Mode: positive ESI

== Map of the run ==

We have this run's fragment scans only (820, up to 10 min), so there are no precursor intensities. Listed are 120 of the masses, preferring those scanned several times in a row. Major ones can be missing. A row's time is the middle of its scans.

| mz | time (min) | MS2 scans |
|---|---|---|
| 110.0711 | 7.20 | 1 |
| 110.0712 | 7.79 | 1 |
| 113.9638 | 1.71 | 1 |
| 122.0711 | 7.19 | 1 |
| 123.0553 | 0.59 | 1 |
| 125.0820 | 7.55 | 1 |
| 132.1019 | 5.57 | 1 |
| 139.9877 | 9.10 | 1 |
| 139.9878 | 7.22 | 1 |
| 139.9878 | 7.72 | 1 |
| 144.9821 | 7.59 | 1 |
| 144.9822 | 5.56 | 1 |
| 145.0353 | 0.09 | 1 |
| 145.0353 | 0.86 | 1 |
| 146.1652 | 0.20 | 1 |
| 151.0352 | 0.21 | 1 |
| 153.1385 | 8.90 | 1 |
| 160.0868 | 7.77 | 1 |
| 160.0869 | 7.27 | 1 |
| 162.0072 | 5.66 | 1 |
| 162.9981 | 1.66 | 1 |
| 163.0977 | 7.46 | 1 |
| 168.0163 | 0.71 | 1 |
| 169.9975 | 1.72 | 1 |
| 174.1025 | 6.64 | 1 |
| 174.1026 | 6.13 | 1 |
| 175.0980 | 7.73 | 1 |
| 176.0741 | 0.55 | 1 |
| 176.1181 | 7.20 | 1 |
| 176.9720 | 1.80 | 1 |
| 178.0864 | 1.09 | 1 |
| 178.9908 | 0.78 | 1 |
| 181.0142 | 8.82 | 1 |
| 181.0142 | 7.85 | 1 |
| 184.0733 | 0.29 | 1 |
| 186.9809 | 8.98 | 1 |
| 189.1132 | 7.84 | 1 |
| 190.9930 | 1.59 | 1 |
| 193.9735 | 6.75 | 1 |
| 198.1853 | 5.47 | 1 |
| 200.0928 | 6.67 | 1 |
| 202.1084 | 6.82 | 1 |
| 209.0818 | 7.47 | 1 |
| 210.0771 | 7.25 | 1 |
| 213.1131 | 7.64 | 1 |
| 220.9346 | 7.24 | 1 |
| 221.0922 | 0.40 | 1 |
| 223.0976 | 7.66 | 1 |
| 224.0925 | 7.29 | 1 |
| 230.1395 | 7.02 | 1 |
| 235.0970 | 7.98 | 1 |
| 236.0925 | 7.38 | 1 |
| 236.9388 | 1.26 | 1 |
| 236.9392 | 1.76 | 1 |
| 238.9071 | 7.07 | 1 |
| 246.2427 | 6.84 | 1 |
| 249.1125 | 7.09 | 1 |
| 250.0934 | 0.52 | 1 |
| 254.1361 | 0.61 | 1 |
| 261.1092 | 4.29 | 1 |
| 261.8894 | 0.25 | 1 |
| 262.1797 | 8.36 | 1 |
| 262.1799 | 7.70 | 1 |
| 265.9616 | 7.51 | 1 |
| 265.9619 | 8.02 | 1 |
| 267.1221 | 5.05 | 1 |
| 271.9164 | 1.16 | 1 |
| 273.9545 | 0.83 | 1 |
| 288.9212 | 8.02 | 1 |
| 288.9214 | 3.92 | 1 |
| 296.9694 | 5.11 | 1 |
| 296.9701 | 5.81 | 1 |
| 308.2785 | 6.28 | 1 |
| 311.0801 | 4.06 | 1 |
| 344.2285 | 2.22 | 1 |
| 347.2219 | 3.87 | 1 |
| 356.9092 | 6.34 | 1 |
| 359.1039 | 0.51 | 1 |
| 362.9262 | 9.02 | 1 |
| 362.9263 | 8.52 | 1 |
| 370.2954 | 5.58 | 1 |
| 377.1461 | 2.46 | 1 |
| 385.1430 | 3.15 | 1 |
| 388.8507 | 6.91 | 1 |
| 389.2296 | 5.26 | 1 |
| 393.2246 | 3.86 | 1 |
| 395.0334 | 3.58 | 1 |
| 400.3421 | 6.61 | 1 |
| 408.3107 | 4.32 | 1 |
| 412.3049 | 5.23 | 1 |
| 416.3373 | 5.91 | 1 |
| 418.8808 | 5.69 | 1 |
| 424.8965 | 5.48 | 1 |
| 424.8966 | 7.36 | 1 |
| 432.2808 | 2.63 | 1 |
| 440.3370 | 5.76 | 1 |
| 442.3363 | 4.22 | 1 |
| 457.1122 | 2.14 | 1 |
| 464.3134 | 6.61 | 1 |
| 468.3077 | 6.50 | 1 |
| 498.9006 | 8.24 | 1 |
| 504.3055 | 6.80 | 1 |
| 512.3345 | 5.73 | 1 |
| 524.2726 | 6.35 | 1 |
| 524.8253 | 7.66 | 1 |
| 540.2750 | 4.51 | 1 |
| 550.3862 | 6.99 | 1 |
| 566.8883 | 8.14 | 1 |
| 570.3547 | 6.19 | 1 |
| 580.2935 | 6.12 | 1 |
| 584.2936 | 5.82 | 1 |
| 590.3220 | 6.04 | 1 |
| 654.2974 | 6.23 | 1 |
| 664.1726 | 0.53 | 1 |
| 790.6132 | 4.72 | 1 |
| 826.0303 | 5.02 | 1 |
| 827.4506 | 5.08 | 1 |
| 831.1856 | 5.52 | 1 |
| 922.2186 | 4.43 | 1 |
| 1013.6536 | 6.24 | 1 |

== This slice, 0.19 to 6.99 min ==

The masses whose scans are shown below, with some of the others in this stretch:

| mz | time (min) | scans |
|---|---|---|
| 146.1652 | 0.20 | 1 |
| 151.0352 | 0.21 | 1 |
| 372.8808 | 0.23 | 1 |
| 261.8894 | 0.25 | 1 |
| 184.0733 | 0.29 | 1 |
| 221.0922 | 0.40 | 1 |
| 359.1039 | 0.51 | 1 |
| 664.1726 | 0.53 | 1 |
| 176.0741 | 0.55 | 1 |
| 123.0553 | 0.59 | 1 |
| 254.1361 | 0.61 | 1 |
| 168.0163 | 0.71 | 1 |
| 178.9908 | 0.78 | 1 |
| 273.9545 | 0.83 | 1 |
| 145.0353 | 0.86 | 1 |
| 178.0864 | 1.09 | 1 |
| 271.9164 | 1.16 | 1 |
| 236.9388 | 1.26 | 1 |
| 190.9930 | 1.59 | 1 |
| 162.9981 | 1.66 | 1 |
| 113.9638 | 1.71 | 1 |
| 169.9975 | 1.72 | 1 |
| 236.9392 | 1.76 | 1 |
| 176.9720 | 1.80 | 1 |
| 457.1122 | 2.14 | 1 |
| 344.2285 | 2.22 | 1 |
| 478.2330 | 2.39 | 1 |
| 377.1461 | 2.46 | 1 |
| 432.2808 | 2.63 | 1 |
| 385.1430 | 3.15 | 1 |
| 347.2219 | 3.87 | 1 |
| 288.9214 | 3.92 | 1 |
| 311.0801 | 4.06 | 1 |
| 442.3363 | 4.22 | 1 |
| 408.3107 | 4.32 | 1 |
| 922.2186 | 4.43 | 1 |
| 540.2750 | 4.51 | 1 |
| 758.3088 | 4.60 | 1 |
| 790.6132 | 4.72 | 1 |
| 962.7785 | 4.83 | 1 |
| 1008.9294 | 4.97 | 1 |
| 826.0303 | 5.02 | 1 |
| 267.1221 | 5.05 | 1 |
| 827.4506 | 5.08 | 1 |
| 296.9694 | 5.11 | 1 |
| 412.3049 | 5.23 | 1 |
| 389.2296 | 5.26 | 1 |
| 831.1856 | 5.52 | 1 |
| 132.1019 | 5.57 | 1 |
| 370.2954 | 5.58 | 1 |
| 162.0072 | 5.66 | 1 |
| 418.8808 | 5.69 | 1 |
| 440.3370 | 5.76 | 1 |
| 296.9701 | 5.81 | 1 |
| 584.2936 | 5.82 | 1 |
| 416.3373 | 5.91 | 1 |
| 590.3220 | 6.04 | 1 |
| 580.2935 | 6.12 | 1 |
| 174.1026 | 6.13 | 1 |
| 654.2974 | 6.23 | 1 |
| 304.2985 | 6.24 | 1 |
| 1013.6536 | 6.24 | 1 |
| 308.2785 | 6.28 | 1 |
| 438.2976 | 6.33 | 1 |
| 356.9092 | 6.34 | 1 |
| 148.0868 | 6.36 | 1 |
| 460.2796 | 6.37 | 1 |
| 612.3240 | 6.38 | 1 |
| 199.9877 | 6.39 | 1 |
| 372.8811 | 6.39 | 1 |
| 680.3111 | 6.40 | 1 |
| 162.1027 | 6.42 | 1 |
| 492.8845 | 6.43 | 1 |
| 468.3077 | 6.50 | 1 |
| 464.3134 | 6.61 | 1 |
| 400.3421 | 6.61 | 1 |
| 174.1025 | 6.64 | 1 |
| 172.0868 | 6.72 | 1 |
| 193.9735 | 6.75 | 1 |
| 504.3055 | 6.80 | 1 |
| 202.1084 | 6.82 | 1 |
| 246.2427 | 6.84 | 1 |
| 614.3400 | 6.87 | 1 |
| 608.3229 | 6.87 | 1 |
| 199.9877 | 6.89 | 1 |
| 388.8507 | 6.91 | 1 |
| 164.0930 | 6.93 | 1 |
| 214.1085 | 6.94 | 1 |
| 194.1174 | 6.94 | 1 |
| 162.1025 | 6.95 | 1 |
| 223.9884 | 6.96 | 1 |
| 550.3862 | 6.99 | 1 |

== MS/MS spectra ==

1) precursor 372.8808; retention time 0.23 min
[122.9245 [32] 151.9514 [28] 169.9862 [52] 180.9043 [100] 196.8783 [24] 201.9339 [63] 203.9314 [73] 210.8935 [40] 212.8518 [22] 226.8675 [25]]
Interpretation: Reads as inorganic or metal-containing ion. Estimated probability 0.80.

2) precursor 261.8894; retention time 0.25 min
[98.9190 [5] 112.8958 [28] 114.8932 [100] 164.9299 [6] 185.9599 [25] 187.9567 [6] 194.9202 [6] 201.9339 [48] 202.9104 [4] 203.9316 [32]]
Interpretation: Reads as inorganic or metal-containing ion. Estimated probability 0.80.

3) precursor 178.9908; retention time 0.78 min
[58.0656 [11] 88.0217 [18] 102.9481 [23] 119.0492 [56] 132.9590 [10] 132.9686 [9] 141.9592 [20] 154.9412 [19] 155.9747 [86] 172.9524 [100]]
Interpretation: Reads as inorganic or metal-containing ion. Estimated probability 0.80.

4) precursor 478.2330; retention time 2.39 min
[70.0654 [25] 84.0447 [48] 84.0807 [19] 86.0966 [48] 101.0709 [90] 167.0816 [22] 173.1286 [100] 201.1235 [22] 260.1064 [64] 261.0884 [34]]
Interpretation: C19H36N5O7S+; most likely C19H35N5O7S as [M+H]+. No structure assigned. A better scan would help confirm this. Estimated probability 0.92.
Chance of each structure for C19H35N5O7S [M+H]+: CSCCC(NC(=O)C(CCC(N)=O)NC(=O)C(CC(C)C)NC(=O)C(N)CO)C(=O)O (in silico): 7%; CCC(C)C(NC(=O)C(N)CO)C(=O)NC(CCC(N)=O)C(=O)NC(CCSC)C(=O)O (in silico): 6%; other: 87%
Peaks: m/z 70.0654 C4H8N+; m/z 84.0447 C4H6NO+; m/z 84.0807 C5H10N+; m/z 86.0966 C5H12N+; m/z 101.0709 C4H9N2O+; m/z 167.0816 C8H11N2O2+; m/z 173.1286 C8H17N2O2+; m/z 201.1235 C9H17N2O3+; m/z 261.0884 C8H15N5O3S+•

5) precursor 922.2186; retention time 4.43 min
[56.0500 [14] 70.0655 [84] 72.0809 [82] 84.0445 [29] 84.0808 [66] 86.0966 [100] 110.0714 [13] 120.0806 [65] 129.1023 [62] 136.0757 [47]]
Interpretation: Low-mass fragments fit 136.0757 C8H10NO+, 129.1023 C6H13N2O+, 120.0806 C8H10N+, 110.0714 C5H8N3+, 86.0966 C5H12N+, 84.0808 C5H10N+, 84.0445 C4H6NO+, 72.0809 C4H10N+, 70.0655 C4H8N+, 56.0500 C3H6N+. Commonly read as 136.0757 (tyrosine immonium), 120.0806 (phenylalanine immonium), 86.0966 (leucine or isoleucine immonium), though other structures fit. Formula: undetermined. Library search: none.

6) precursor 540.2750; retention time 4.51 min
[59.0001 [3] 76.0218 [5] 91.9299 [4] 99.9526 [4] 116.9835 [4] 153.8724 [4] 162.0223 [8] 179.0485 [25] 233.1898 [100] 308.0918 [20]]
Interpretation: Tentative composition C26H42N3O7S+. Estimated probability 0.78. Class: Carboxylic acids and derivatives.
Peaks: m/z 76.0218 C2H6NS+; m/z 162.0223 C5H8NO3S+; m/z 233.1898 C16H25O+; m/z 308.0918 C10H18N3O6S+

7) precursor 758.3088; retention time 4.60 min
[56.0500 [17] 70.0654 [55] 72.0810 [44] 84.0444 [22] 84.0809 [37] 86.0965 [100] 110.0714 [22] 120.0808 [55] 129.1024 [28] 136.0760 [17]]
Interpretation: Low-mass fragments fit 136.0760 C8H10NO+, 129.1024 C6H13N2O+, 120.0808 C8H10N+, 110.0714 C5H8N3+, 86.0965 C5H12N+, 84.0809 C5H10N+, 84.0444 C4H6NO+, 72.0810 C4H10N+, 70.0654 C4H8N+, 56.0500 C3H6N+. Commonly read as 136.0760 (tyrosine immonium), 120.0808 (phenylalanine immonium), 110.0714 (histidine immonium), though other structures fit. Formula: undetermined. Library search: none.

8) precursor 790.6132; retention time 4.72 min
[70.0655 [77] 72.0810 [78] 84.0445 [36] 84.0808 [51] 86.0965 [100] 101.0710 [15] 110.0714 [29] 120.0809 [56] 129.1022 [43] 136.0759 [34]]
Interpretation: Low-mass fragments fit 136.0759 C8H10NO+, 129.1022 C6H13N2O+, 120.0809 C8H10N+, 110.0714 C5H8N3+, 101.0710 C4H9N2O+, 86.0965 C5H12N+, 84.0808 C5H10N+, 84.0445 C4H6NO+, 72.0810 C4H10N+, 70.0655 C4H8N+. Commonly read as 136.0759 (tyrosine immonium), 120.0809 (phenylalanine immonium), 110.0714 (histidine immonium), though other structures fit. Formula: undetermined. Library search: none.

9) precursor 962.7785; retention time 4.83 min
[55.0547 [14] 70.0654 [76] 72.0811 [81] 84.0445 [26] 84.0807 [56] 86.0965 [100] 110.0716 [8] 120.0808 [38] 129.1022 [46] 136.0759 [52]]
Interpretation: Low-mass fragments fit 136.0759 C8H10NO+, 129.1022 C6H13N2O+, 120.0808 C8H10N+, 110.0716 C5H8N3+, 86.0965 C5H12N+, 84.0807 C5H10N+, 84.0445 C4H6NO+, 72.0811 C4H10N+, 70.0654 C4H8N+, 55.0547 C4H7+. Commonly read as 136.0759 (tyrosine immonium), 120.0808 (phenylalanine immonium), 86.0965 (leucine or isoleucine immonium), though other structures fit. Formula: undetermined. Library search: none.

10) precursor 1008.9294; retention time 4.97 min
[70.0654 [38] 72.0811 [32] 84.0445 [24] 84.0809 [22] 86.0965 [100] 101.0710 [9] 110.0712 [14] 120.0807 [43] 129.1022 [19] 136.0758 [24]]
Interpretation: Low-mass fragments fit 136.0758 C8H10NO+, 129.1022 C6H13N2O+, 120.0807 C8H10N+, 110.0712 C5H8N3+, 101.0710 C4H9N2O+, 86.0965 C5H12N+, 84.0809 C5H10N+, 84.0445 C4H6NO+, 72.0811 C4H10N+, 70.0654 C4H8N+. Commonly read as 136.0758 (tyrosine immonium), 120.0807 (phenylalanine immonium), 86.0965 (leucine or isoleucine immonium), though other structures fit. Formula: undetermined. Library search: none.

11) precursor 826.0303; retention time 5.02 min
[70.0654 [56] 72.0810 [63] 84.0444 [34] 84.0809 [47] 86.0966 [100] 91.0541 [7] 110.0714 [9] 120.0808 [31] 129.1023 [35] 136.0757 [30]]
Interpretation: Low-mass fragments fit 136.0757 C8H10NO+, 129.1023 C6H13N2O+, 120.0808 C8H10N+, 110.0714 C5H8N3+, 91.0541 C7H7+, 86.0966 C5H12N+, 84.0809 C5H10N+, 84.0444 C4H6NO+, 72.0810 C4H10N+, 70.0654 C4H8N+. Commonly read as 136.0757 (tyrosine immonium), 120.0808 (phenylalanine immonium), 86.0966 (leucine or isoleucine immonium), though other structures fit. Formula: undetermined. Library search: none.

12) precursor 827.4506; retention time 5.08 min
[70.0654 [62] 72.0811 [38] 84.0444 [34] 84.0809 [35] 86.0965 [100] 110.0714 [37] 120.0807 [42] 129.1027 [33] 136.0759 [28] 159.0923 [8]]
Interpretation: Low-mass fragments fit 159.0923 C10H11N2+, 136.0759 C8H10NO+, 129.1027 C6H13N2O+, 120.0807 C8H10N+, 110.0714 C5H8N3+, 86.0965 C5H12N+, 84.0809 C5H10N+, 84.0444 C4H6NO+, 72.0811 C4H10N+, 70.0654 C4H8N+. Commonly read as 136.0759 (tyrosine immonium), 120.0807 (phenylalanine immonium), 110.0714 (histidine immonium), though other structures fit. Formula: undetermined. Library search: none.

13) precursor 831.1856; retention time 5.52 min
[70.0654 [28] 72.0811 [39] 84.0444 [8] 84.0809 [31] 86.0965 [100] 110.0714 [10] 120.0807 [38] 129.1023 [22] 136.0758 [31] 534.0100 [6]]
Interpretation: Low-mass fragments fit 136.0758 C8H10NO+, 129.1023 C6H13N2O+, 120.0807 C8H10N+, 110.0714 C5H8N3+, 86.0965 C5H12N+, 84.0809 C5H10N+, 84.0444 C4H6NO+, 72.0811 C4H10N+, 70.0654 C4H8N+. Commonly read as 136.0758 (tyrosine immonium), 120.0807 (phenylalanine immonium), 86.0965 (leucine or isoleucine immonium), though other structures fit. Formula: undetermined. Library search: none.

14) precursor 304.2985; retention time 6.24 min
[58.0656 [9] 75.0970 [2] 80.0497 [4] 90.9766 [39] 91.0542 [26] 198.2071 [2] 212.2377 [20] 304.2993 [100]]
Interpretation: Likely Benzododecinium, CCCCCCCCCCCC[N+](C)(C)Cc1ccccc1 or a close isomer (C21H38N, [M]+). Estimated probability 0.88. Class: Benzene and substituted derivatives.
Peaks: m/z 58.0656 C3H8N+; m/z 80.0497 C5H6N+; m/z 91.0542 C7H7+; m/z 212.2377 C14H30N+ (C7H8 lost); m/z 304.2993 precursor

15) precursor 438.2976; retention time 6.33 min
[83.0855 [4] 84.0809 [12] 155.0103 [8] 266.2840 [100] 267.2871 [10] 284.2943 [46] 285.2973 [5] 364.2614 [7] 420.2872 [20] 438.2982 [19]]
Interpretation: Lipid LPE O-16:1 (C21H44NO6P, [M+H]+), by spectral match.
Peaks: m/z 83.0855 C6H11+; m/z 84.0809 C5H10N+; m/z 155.0103 C3H8O5P+; m/z 266.2840 C18H36N+; m/z 284.2943 C18H38NO+; m/z 364.2614 C18H39NO4P+ (C3H6O2 lost); m/z 420.2872 C21H43NO5P+ (H2O lost); m/z 438.2982 precursor

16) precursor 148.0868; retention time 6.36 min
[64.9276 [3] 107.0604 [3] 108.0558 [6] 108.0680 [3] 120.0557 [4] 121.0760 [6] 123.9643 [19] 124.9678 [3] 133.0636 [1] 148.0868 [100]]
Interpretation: Tentative composition C8H10N3+.

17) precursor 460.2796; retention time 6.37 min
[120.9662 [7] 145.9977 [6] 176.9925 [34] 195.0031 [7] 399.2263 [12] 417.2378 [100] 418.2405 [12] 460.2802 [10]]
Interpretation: Comes out with scan 15, and the two masses fit one molecule, C21H44NO6P, as [M+H]+ there and [M+Na]+ here. A weak lead: LPE O-16:1, C21H44NO6P, [M+Na]+. Estimated probability 0.54.
Peaks: m/z 145.9977 C2H6NNaO3P+; m/z 176.9925 C3H7NaO5P+; m/z 195.0031 C3H9NaO6P+; m/z 399.2263 C19H37NaO5P+ (C2H7NO lost); m/z 417.2378 C19H39NaO6P+ (C2H5N lost); m/z 460.2802 precursor

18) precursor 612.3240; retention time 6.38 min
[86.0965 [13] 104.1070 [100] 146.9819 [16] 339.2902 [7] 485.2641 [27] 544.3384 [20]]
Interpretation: Low-mass fragments fit 104.1070 C5H14NO+, 86.0965 C5H12N+. Commonly read as 104.1070 (choline), though other structures fit. Formula: undetermined. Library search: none.

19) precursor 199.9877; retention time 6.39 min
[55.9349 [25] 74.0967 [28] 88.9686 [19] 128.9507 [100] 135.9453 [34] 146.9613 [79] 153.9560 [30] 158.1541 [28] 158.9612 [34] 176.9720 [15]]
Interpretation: Reads as inorganic or metal-containing ion. Estimated probability 0.80.

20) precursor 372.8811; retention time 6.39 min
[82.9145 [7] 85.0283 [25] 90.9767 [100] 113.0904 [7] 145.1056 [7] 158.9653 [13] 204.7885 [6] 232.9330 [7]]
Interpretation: Reads as inorganic or metal-containing ion. Estimated probability 0.80.

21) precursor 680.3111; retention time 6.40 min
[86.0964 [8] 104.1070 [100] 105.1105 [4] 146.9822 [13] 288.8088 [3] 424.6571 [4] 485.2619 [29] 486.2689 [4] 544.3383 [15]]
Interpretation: Low-mass fragments fit 104.1070 C5H14NO+, 86.0964 C5H12N+. Commonly read as 104.1070 (choline), though other structures fit. Formula: undetermined. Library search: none.

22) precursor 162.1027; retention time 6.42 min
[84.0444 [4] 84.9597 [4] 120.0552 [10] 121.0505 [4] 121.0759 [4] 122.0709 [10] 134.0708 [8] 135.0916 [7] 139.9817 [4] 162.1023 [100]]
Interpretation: Tentative composition C9H12N3+.

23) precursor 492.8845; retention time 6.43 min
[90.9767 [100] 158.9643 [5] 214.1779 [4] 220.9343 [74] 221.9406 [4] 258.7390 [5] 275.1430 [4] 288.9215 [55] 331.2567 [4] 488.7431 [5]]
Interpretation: Reads as inorganic or metal-containing ion. Estimated probability 0.80.

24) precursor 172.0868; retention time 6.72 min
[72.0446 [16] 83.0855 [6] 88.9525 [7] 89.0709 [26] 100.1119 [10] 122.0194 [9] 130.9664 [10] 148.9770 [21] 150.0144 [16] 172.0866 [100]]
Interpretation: Low-mass fragments fit 83.0855 C6H11+. Formula: undetermined. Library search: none.

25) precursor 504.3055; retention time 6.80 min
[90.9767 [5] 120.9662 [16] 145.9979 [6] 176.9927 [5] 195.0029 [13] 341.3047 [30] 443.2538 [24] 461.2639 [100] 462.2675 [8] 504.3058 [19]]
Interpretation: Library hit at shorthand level: LPE 18:0 | C23H48NO7P | [M+Na]+.
Peaks: m/z 145.9979 C2H6NNaO3P+; m/z 176.9927 C3H7NaO5P+; m/z 195.0029 C3H9NaO6P+; m/z 341.3047 C21H41O3+; m/z 443.2538 C21H41NaO6P+ (C2H7NO lost); m/z 461.2639 C21H43NaO7P+ (C2H5N lost); m/z 504.3058 precursor

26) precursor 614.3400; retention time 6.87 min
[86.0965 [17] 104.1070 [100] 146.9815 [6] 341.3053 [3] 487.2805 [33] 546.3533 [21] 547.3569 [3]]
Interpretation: Low-mass fragments fit 104.1070 C5H14NO+, 86.0965 C5H12N+. Commonly read as 104.1070 (choline), 86.0965 (leucine or isoleucine immonium), though other structures fit. Formula: undetermined. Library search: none.

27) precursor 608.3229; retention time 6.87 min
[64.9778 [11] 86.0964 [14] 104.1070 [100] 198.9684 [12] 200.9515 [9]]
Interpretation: Low-mass fragments fit 104.1070 C5H14NO+, 86.0964 C5H12N+. Commonly read as 104.1070 (choline), though other structures fit. Formula: undetermined. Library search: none.

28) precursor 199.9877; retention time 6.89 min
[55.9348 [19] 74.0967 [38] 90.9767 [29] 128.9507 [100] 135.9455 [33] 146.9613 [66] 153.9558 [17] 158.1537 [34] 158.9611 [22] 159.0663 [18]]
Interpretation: Reads as inorganic or metal-containing ion. Estimated probability 0.80.

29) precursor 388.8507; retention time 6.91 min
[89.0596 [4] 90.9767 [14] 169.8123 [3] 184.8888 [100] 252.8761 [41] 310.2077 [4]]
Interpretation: Reads as inorganic or metal-containing ion. Estimated probability 0.80.

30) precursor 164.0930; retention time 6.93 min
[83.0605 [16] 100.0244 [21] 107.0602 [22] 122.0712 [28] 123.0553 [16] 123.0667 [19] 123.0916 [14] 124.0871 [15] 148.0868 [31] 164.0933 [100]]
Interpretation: Ion formula C7H10N5+; adduct and structure open.

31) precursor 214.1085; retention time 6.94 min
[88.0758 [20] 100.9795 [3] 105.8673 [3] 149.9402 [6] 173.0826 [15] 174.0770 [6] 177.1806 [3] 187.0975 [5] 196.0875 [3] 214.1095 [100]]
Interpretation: Tentative composition C11H12N5+.

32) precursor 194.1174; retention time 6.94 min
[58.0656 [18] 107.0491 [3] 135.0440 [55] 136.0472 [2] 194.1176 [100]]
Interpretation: [M]+ of C11H16NO2; best candidate, uncertain: (4-carboxyphenyl)methyl-trimethylazanium, C[N+](C)(C)Cc1ccc(C(=O)O)cc1. Estimated probability 0.58.
Chance of each structure for C11H16NO2 [M]+: (4-carboxyphenyl)methyl-trimethylazanium, C[N+](C)(C)Cc1ccc(C(=O)O)cc1: 58%; (3-carboxyphenyl)methyl-trimethylazanium, C[N+](C)(C)Cc1cccc(C(=O)O)c1: 6%; other: 36%
Peaks: m/z 58.0656 C3H8N+; m/z 107.0491 C7H7O+ (C4H9NO lost); m/z 135.0440 C8H7O2+ (C3H9N lost); m/z 194.1176 precursor

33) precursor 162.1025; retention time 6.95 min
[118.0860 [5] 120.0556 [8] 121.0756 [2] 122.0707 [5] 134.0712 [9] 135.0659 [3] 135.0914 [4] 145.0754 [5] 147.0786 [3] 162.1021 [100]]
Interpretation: Ion formula C9H12N3+; adduct and structure open. Estimated probability 0.98.
Peaks: m/z 120.0556 C6H6N3+ (C3H6 lost); m/z 121.0756 C7H9N2+ (C2H3N lost); m/z 122.0707 C6H8N3+ (C3H4 lost); m/z 134.0712 C7H8N3+ (C2H4 lost); m/z 135.0914 C8H11N2+ (HCN lost); m/z 145.0754 C9H9N2+ (NH3 lost); m/z 147.0786 C8H9N3+•; m/z 162.1021 precursor

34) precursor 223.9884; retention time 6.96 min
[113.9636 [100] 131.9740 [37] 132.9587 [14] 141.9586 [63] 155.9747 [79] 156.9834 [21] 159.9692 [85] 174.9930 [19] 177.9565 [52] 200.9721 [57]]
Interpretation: Reads as inorganic or metal-containing ion. Estimated probability 0.80.

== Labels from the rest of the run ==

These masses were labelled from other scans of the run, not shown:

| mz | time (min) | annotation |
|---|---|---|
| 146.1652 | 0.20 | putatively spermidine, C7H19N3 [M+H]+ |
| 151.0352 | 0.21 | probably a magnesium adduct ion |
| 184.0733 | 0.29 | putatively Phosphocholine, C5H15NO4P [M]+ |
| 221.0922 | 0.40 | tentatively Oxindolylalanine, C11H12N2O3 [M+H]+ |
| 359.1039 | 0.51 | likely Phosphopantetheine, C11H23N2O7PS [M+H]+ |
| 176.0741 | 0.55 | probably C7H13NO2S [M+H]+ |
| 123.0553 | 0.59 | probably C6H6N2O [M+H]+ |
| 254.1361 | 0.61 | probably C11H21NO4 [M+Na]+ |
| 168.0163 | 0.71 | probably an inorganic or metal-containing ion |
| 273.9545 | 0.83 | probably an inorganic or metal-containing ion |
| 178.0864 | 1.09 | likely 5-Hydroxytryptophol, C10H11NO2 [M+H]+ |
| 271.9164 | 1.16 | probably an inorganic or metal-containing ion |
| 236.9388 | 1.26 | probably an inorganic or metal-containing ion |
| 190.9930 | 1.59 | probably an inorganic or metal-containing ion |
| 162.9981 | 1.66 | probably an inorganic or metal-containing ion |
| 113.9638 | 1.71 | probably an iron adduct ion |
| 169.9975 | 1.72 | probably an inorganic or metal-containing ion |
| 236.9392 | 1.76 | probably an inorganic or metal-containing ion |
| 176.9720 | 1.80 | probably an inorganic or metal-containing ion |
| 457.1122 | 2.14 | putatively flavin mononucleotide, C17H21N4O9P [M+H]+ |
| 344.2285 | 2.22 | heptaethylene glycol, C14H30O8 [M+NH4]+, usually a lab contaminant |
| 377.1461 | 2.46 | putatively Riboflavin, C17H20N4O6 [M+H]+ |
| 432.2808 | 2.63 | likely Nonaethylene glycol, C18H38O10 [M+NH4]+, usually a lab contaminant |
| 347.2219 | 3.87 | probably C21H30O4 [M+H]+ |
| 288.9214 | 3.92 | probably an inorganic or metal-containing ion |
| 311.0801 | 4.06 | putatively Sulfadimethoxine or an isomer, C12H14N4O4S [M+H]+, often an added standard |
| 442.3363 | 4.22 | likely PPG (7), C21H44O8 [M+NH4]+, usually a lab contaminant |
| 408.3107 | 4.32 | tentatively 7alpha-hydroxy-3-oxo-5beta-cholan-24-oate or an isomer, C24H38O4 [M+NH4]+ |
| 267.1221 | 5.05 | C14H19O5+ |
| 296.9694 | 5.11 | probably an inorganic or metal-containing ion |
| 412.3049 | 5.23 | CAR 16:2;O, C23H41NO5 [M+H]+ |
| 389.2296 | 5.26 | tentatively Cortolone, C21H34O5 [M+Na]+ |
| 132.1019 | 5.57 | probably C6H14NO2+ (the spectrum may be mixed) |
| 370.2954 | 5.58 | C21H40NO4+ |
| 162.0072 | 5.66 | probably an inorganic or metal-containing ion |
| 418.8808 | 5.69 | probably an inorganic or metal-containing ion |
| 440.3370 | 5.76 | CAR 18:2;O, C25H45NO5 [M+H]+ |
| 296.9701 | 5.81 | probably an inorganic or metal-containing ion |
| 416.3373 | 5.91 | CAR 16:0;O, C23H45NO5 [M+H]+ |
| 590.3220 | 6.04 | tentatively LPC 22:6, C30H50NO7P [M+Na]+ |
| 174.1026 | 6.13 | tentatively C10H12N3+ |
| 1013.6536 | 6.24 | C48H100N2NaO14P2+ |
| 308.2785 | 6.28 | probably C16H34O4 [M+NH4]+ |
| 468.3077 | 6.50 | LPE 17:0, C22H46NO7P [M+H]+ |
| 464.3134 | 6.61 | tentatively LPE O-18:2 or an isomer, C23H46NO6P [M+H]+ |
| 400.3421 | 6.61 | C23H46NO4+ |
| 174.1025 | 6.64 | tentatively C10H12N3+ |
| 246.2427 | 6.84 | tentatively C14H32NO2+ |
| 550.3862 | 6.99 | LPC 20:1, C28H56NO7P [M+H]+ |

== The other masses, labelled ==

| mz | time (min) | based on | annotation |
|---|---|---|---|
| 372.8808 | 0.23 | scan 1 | probably an inorganic or metal-containing ion |
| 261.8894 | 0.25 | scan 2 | probably an inorganic or metal-containing ion |
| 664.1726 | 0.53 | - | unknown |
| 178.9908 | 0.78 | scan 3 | probably an inorganic or metal-containing ion |
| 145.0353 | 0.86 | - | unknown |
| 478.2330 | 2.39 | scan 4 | probably C19H35N5O7S [M+H]+ |
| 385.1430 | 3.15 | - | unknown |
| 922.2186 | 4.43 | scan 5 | unknown |
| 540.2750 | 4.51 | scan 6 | tentatively C26H42N3O7S+ |
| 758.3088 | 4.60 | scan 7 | unknown |
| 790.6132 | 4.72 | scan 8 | unknown |
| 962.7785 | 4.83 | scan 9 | unknown |
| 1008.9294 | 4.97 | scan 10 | unknown |
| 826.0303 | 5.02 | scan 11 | unknown |
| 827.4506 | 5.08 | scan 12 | unknown |
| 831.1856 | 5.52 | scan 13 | unknown |
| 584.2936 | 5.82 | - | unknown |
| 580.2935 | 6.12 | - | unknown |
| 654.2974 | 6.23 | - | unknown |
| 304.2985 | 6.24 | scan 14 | likely Benzododecinium or an isomer, C21H38N [M]+, usually a lab contaminant |
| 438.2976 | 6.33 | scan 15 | putatively LPE O-16:1, C21H44NO6P [M+H]+ |
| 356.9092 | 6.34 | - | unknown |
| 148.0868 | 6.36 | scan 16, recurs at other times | tentatively C8H10N3+ (perhaps background, or a peak's tail) |
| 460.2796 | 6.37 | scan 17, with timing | probably [M+Na]+ of the molecule that gives 438.2976 (putatively LPE O-16:1) |
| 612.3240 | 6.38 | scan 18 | unknown |
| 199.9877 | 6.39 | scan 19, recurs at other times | probably an inorganic or metal-containing ion (perhaps background, or a peak's tail) |
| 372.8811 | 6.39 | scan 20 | probably an inorganic or metal-containing ion |
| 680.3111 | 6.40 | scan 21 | unknown |
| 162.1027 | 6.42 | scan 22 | tentatively C9H12N3+ |
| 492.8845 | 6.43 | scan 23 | probably an inorganic or metal-containing ion |
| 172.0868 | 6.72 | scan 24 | unknown |
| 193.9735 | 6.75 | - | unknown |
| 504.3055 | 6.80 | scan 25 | putatively LPE 18:0, C23H48NO7P [M+Na]+ |
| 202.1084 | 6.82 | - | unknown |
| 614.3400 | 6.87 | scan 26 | unknown |
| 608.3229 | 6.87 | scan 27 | unknown |
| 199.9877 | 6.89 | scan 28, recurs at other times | probably an inorganic or metal-containing ion (perhaps background, or a peak's tail) |
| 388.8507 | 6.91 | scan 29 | probably an inorganic or metal-containing ion |
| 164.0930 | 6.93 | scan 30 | probably C7H10N5+ |
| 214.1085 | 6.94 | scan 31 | tentatively C11H12N5+ |
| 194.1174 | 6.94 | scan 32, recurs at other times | tentatively (4-carboxyphenyl)methyl-trimethylazanium, C11H16NO2 [M]+, usually a lab contaminant (perhaps background, or a peak's tail) |
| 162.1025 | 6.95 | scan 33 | C9H12N3+ |
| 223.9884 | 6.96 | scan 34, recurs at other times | probably an inorganic or metal-containing ion (perhaps background, or a peak's tail) |

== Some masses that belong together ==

- At 6.33 min, 2 masses probably come from one molecule, putatively LPE O-16:1 (C21H44NO6P): 438.2976 [M+H]+ and 460.2796 [M+Na]+.